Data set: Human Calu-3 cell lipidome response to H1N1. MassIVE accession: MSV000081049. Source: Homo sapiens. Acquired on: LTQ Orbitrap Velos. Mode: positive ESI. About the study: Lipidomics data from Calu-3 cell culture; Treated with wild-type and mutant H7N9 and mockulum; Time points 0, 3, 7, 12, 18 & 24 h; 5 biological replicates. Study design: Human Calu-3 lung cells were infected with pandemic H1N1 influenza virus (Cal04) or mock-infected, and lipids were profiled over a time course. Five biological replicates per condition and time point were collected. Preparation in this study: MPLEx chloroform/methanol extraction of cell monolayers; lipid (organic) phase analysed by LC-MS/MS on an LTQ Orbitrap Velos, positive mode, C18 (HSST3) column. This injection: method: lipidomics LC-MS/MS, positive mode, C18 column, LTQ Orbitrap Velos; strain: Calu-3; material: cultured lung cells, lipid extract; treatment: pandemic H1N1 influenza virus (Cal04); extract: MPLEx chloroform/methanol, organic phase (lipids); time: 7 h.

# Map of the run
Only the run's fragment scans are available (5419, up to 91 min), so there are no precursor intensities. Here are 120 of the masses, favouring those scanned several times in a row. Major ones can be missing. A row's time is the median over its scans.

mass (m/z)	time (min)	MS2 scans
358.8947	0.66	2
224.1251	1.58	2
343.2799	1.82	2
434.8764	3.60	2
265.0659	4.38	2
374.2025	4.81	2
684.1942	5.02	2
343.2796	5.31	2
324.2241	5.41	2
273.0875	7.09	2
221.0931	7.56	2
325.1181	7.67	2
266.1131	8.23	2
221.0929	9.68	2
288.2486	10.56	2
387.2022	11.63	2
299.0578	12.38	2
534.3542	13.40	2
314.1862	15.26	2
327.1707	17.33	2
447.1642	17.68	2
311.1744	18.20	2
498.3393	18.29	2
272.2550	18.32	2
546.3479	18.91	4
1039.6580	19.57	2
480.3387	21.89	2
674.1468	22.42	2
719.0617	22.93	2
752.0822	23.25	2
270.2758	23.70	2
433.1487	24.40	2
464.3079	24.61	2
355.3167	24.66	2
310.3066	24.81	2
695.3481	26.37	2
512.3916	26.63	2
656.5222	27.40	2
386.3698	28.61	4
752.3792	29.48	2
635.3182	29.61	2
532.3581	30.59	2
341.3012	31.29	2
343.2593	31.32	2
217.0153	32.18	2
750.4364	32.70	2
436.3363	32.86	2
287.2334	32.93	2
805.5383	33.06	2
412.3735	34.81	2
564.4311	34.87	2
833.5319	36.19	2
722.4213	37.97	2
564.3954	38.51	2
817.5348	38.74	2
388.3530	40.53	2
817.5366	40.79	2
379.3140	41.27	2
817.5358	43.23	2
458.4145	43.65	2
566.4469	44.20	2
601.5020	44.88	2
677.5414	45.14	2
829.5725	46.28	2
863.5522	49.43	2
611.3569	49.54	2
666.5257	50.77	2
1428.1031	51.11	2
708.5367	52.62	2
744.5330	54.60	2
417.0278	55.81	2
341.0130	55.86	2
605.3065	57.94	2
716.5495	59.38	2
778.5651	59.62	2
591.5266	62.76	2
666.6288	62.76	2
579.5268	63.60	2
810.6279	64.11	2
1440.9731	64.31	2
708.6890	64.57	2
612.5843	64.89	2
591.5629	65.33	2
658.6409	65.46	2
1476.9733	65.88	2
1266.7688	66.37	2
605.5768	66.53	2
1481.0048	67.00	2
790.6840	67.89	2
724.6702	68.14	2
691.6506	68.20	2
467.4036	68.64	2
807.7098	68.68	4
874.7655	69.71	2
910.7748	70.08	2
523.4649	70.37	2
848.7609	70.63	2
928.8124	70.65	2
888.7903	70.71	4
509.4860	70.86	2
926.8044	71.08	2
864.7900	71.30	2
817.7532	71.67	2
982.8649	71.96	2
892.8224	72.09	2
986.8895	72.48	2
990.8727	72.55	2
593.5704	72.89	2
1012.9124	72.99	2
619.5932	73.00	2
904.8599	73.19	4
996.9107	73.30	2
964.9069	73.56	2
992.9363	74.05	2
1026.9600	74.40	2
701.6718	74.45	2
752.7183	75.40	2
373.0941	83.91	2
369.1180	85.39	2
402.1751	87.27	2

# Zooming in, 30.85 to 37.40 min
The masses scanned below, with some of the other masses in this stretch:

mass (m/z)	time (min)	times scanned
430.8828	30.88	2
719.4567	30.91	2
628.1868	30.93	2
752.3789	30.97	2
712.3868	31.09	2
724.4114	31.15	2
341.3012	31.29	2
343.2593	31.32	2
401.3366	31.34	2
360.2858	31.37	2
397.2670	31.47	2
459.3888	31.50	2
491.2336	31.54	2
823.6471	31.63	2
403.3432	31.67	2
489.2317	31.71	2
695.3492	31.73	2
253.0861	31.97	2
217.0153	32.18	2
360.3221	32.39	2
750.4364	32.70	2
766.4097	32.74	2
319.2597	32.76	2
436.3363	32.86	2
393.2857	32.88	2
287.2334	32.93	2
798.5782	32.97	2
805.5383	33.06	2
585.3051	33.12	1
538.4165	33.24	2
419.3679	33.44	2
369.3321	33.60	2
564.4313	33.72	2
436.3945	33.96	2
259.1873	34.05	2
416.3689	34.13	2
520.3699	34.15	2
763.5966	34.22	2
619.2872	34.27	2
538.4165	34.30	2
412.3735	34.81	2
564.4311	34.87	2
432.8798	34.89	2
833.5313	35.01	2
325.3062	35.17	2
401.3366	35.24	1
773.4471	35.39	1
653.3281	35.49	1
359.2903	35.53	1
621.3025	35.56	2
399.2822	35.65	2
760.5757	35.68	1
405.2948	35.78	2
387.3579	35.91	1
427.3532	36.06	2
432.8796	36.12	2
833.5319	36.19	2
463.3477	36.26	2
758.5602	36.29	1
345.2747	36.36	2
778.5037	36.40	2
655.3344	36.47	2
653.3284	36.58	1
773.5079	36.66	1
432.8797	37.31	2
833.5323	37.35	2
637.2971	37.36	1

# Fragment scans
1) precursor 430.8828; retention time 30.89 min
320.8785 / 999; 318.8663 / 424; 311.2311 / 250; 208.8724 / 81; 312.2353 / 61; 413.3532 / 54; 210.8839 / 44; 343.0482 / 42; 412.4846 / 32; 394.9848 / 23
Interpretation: Reads as inorganic or metal-containing ion. This scan alone may not settle the call.

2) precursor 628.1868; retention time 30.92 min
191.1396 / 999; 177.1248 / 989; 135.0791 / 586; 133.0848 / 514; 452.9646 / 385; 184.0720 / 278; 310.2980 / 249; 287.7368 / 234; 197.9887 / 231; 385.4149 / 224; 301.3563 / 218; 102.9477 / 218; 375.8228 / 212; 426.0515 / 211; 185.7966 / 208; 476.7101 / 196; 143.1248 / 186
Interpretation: Tentative composition C27H34NO16+. This scan alone may not settle the call.

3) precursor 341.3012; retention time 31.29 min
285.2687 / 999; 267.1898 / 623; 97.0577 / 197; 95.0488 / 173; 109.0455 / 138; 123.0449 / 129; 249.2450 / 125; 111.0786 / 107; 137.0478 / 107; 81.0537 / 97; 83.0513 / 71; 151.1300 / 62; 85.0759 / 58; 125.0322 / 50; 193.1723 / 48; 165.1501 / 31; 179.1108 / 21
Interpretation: Low-mass fragments fit 123.0449 C7H7O2+, 85.0759 C4H9N2+. No formula scored well. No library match.

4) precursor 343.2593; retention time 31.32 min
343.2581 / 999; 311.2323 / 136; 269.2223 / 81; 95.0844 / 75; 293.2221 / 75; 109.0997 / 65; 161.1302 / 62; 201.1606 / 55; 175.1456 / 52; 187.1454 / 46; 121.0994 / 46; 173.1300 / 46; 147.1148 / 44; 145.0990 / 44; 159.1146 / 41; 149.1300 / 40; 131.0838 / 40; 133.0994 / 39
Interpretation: Losses from the precursor: CH4O to 311.2323. No formula scored well. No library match.

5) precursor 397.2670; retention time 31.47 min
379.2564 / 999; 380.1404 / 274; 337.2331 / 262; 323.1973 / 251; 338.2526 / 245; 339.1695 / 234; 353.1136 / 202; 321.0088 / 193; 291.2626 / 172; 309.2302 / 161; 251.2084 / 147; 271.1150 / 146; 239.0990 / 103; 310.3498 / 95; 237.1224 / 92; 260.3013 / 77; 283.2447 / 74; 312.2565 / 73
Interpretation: Losses from the precursor: H2O to 379.2564, C6H10O4 to 251.2084. No formula scored well. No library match.

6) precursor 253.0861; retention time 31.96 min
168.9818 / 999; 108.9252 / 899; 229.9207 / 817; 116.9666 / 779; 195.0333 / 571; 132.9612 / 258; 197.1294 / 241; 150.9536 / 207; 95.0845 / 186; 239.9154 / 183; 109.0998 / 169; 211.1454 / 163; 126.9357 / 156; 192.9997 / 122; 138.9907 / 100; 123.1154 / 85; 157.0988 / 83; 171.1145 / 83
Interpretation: No formula scored well. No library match.

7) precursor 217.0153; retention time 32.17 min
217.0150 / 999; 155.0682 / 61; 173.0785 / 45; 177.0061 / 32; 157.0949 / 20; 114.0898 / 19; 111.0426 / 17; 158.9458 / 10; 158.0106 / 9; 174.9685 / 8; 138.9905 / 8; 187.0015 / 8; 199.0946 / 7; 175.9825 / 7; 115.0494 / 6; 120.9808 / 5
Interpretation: Losses from the precursor: C3H6 to 174.9685. No formula scored well. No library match.

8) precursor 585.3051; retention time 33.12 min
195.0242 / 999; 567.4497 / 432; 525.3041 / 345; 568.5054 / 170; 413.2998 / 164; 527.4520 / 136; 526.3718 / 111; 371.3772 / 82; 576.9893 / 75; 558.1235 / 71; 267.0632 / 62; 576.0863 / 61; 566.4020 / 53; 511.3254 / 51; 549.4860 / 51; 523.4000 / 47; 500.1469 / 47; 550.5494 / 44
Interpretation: Tentative composition C33H45O9+.

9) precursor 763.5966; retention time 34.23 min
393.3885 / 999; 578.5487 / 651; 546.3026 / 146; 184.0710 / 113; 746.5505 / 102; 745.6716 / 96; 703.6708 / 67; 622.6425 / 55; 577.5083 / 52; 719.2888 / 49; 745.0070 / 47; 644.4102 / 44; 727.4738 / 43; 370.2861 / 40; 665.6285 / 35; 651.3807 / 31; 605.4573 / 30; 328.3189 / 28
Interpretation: Tentative composition C41H84N2O8P+. Much of the strong signal is not assigned to this ion.

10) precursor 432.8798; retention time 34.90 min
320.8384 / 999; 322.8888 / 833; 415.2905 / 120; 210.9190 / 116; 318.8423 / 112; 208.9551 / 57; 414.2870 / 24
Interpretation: Reads as inorganic or metal-containing ion.

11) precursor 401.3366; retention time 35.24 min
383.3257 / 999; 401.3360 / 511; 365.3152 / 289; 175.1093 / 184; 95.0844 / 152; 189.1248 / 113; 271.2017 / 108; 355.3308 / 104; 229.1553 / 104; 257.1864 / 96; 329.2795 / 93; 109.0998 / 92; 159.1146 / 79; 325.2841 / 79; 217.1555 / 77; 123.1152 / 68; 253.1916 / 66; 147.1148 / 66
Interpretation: Losses from the precursor: H2O to 383.3257, 2 H2O to 365.3152, CH2O2 to 355.3308. Candidate ion formulas, none certain: C22H45N2O4+ 0.82. Top candidate: [M+H]+ of C22H44N2O4. Under C22H45N2O4+: peaks explained: 383.3257 C22H43N2O3+, 365.3152 C22H41N2O2+. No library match.

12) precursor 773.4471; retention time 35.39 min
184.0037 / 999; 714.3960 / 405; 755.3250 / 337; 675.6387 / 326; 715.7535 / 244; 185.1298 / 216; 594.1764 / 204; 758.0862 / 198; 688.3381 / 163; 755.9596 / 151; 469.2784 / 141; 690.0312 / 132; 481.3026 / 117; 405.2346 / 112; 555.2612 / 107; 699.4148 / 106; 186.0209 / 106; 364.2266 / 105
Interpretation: Tentative composition C41H66NaO12+. This scan alone may not settle the call.

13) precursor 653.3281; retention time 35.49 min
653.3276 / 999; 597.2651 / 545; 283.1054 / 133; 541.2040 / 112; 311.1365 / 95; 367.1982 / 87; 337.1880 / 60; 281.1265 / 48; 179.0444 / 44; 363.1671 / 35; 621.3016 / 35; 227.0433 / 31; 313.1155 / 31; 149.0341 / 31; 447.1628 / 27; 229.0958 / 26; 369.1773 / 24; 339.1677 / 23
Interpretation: Losses from the precursor: C4H8 to 597.2651. Candidate ion formulas, none certain: C32H49N2O12+ 0.23. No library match.

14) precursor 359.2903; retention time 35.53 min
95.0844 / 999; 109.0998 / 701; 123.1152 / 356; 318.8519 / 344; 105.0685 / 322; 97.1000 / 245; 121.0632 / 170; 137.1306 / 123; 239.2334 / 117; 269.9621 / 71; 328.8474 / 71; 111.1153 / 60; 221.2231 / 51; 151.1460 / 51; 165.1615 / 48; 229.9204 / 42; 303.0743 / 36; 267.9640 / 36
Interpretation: Tentative composition C22H40NaO2+. This ion alone may not settle the call.

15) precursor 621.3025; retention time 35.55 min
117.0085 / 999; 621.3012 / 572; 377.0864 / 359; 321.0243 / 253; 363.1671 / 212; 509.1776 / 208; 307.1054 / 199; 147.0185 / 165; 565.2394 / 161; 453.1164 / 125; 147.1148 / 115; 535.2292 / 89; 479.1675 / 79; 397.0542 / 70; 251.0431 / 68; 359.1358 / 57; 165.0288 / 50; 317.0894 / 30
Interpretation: Losses from the precursor: C4H8 to 565.2394. Candidate ion formulas, none certain: C31H45N2O11+ 0.10. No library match.

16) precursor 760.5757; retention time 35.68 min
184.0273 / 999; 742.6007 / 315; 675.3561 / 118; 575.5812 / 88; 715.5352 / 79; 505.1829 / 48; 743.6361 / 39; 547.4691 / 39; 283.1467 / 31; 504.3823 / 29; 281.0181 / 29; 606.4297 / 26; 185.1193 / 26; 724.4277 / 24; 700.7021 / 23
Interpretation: Tentative composition C42H81NO8P+. What was isolated is the M+2 isotope of that ion.

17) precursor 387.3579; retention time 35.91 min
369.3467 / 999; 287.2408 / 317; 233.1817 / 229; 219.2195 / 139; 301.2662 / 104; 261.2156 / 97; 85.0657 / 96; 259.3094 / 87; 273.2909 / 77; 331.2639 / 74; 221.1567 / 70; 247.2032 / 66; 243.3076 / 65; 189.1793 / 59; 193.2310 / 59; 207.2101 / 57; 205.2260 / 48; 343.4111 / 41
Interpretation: Losses from the precursor: H2O to 369.3467. Assigned ions: 369.3467 C22H45N2O2+, 85.0657 C5H9O+. Tentative composition C22H47N2O3+.

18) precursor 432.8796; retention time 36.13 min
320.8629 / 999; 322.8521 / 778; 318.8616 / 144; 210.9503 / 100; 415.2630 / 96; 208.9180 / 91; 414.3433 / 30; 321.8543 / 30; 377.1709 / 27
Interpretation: Reads as inorganic or metal-containing ion. This scan alone may not settle the call.

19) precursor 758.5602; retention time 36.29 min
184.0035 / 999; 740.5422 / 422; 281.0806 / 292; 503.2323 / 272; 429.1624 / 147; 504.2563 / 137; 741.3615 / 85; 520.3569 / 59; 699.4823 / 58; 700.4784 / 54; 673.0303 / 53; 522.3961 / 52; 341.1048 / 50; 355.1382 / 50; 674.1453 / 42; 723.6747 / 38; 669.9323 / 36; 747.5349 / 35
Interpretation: Candidate ion formulas, none certain: C45H76NO8+ 0.10. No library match.

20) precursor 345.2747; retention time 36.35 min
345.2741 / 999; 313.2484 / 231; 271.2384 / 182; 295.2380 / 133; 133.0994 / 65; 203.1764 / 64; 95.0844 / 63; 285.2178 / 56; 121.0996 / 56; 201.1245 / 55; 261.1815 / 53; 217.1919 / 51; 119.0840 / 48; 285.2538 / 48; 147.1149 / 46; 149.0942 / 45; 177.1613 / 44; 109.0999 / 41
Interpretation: Losses from the precursor: CH4O to 313.2484, C2H4O2 to 285.2538. Candidate ion formulas, none certain: C18H37N2O4+ 0.26. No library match.

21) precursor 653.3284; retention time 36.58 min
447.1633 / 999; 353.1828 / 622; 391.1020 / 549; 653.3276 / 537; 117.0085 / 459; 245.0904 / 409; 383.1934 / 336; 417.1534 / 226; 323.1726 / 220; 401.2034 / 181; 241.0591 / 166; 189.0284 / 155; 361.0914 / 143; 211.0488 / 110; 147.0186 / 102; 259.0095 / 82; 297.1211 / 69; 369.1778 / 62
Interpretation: Candidate ion formulas, none certain: C32H49N2O12+ 0.08. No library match.

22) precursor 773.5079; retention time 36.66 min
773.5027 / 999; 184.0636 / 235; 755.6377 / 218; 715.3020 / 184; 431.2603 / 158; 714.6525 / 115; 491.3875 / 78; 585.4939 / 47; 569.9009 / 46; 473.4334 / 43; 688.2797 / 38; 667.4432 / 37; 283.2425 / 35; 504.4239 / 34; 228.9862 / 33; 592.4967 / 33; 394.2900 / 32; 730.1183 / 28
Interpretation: Tentative composition C40H74N2O10P+. This scan alone may not settle the call.

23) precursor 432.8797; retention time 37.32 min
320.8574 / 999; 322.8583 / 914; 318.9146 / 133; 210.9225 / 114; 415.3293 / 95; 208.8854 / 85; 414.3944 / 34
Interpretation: Reads as inorganic or metal-containing ion.

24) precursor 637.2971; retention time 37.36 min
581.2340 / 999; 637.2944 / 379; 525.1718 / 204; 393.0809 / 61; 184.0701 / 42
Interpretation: Losses from the precursor: C4H8 to 581.2340. Candidate ion formulas, none certain: C34H46NaO10+ 0.31. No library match.

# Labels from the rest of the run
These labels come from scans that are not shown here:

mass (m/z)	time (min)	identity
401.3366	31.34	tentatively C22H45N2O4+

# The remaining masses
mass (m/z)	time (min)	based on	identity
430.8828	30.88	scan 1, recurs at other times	probably an inorganic or metal-containing ion (perhaps background, or a peak's tail)
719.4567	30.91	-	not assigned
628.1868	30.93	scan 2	tentatively C27H34NO16+
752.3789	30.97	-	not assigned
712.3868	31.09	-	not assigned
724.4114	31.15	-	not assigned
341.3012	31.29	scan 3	not assigned
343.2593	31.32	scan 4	not assigned
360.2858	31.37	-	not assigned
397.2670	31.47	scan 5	not assigned
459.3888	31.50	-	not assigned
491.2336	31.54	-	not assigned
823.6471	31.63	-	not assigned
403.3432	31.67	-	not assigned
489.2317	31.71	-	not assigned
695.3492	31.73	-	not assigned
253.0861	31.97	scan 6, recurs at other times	not assigned (perhaps background, or a peak's tail)
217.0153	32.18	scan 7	not assigned
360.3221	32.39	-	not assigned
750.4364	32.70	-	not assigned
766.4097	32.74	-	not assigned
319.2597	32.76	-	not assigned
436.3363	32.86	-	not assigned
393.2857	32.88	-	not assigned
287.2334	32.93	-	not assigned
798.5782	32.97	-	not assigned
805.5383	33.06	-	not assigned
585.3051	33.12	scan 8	tentatively C33H45O9+
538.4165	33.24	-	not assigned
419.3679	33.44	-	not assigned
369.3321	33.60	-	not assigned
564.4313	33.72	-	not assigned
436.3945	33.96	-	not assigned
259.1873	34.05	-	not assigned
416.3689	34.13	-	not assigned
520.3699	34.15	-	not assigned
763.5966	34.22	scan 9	tentatively C41H84N2O8P+ (the spectrum may be mixed)
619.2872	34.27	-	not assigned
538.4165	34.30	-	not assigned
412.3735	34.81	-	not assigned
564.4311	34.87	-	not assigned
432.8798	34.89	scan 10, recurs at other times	probably an inorganic or metal-containing ion (perhaps background, or a peak's tail)
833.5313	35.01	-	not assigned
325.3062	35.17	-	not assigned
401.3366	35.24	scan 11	not assigned
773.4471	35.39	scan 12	tentatively C41H66NaO12+
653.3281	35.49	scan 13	not assigned
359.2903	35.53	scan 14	tentatively C22H40NaO2+
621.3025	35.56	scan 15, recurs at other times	not assigned (perhaps background, or a peak's tail)
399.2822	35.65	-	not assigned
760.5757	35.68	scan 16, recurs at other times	perhaps an isotope peak of C42H81NO8P+ (perhaps background, or a peak's tail)
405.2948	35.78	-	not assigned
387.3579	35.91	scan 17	tentatively C22H47N2O3+
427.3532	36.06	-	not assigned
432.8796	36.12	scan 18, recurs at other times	probably an inorganic or metal-containing ion (perhaps background, or a peak's tail)
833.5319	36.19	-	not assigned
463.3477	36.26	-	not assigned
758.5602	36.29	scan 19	not assigned
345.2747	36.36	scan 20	not assigned
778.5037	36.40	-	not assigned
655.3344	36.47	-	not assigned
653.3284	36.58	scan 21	not assigned
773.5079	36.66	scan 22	tentatively C40H74N2O10P+
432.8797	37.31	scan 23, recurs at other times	probably an inorganic or metal-containing ion (perhaps background, or a peak's tail)
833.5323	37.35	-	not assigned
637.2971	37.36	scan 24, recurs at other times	not assigned (perhaps background, or a peak's tail)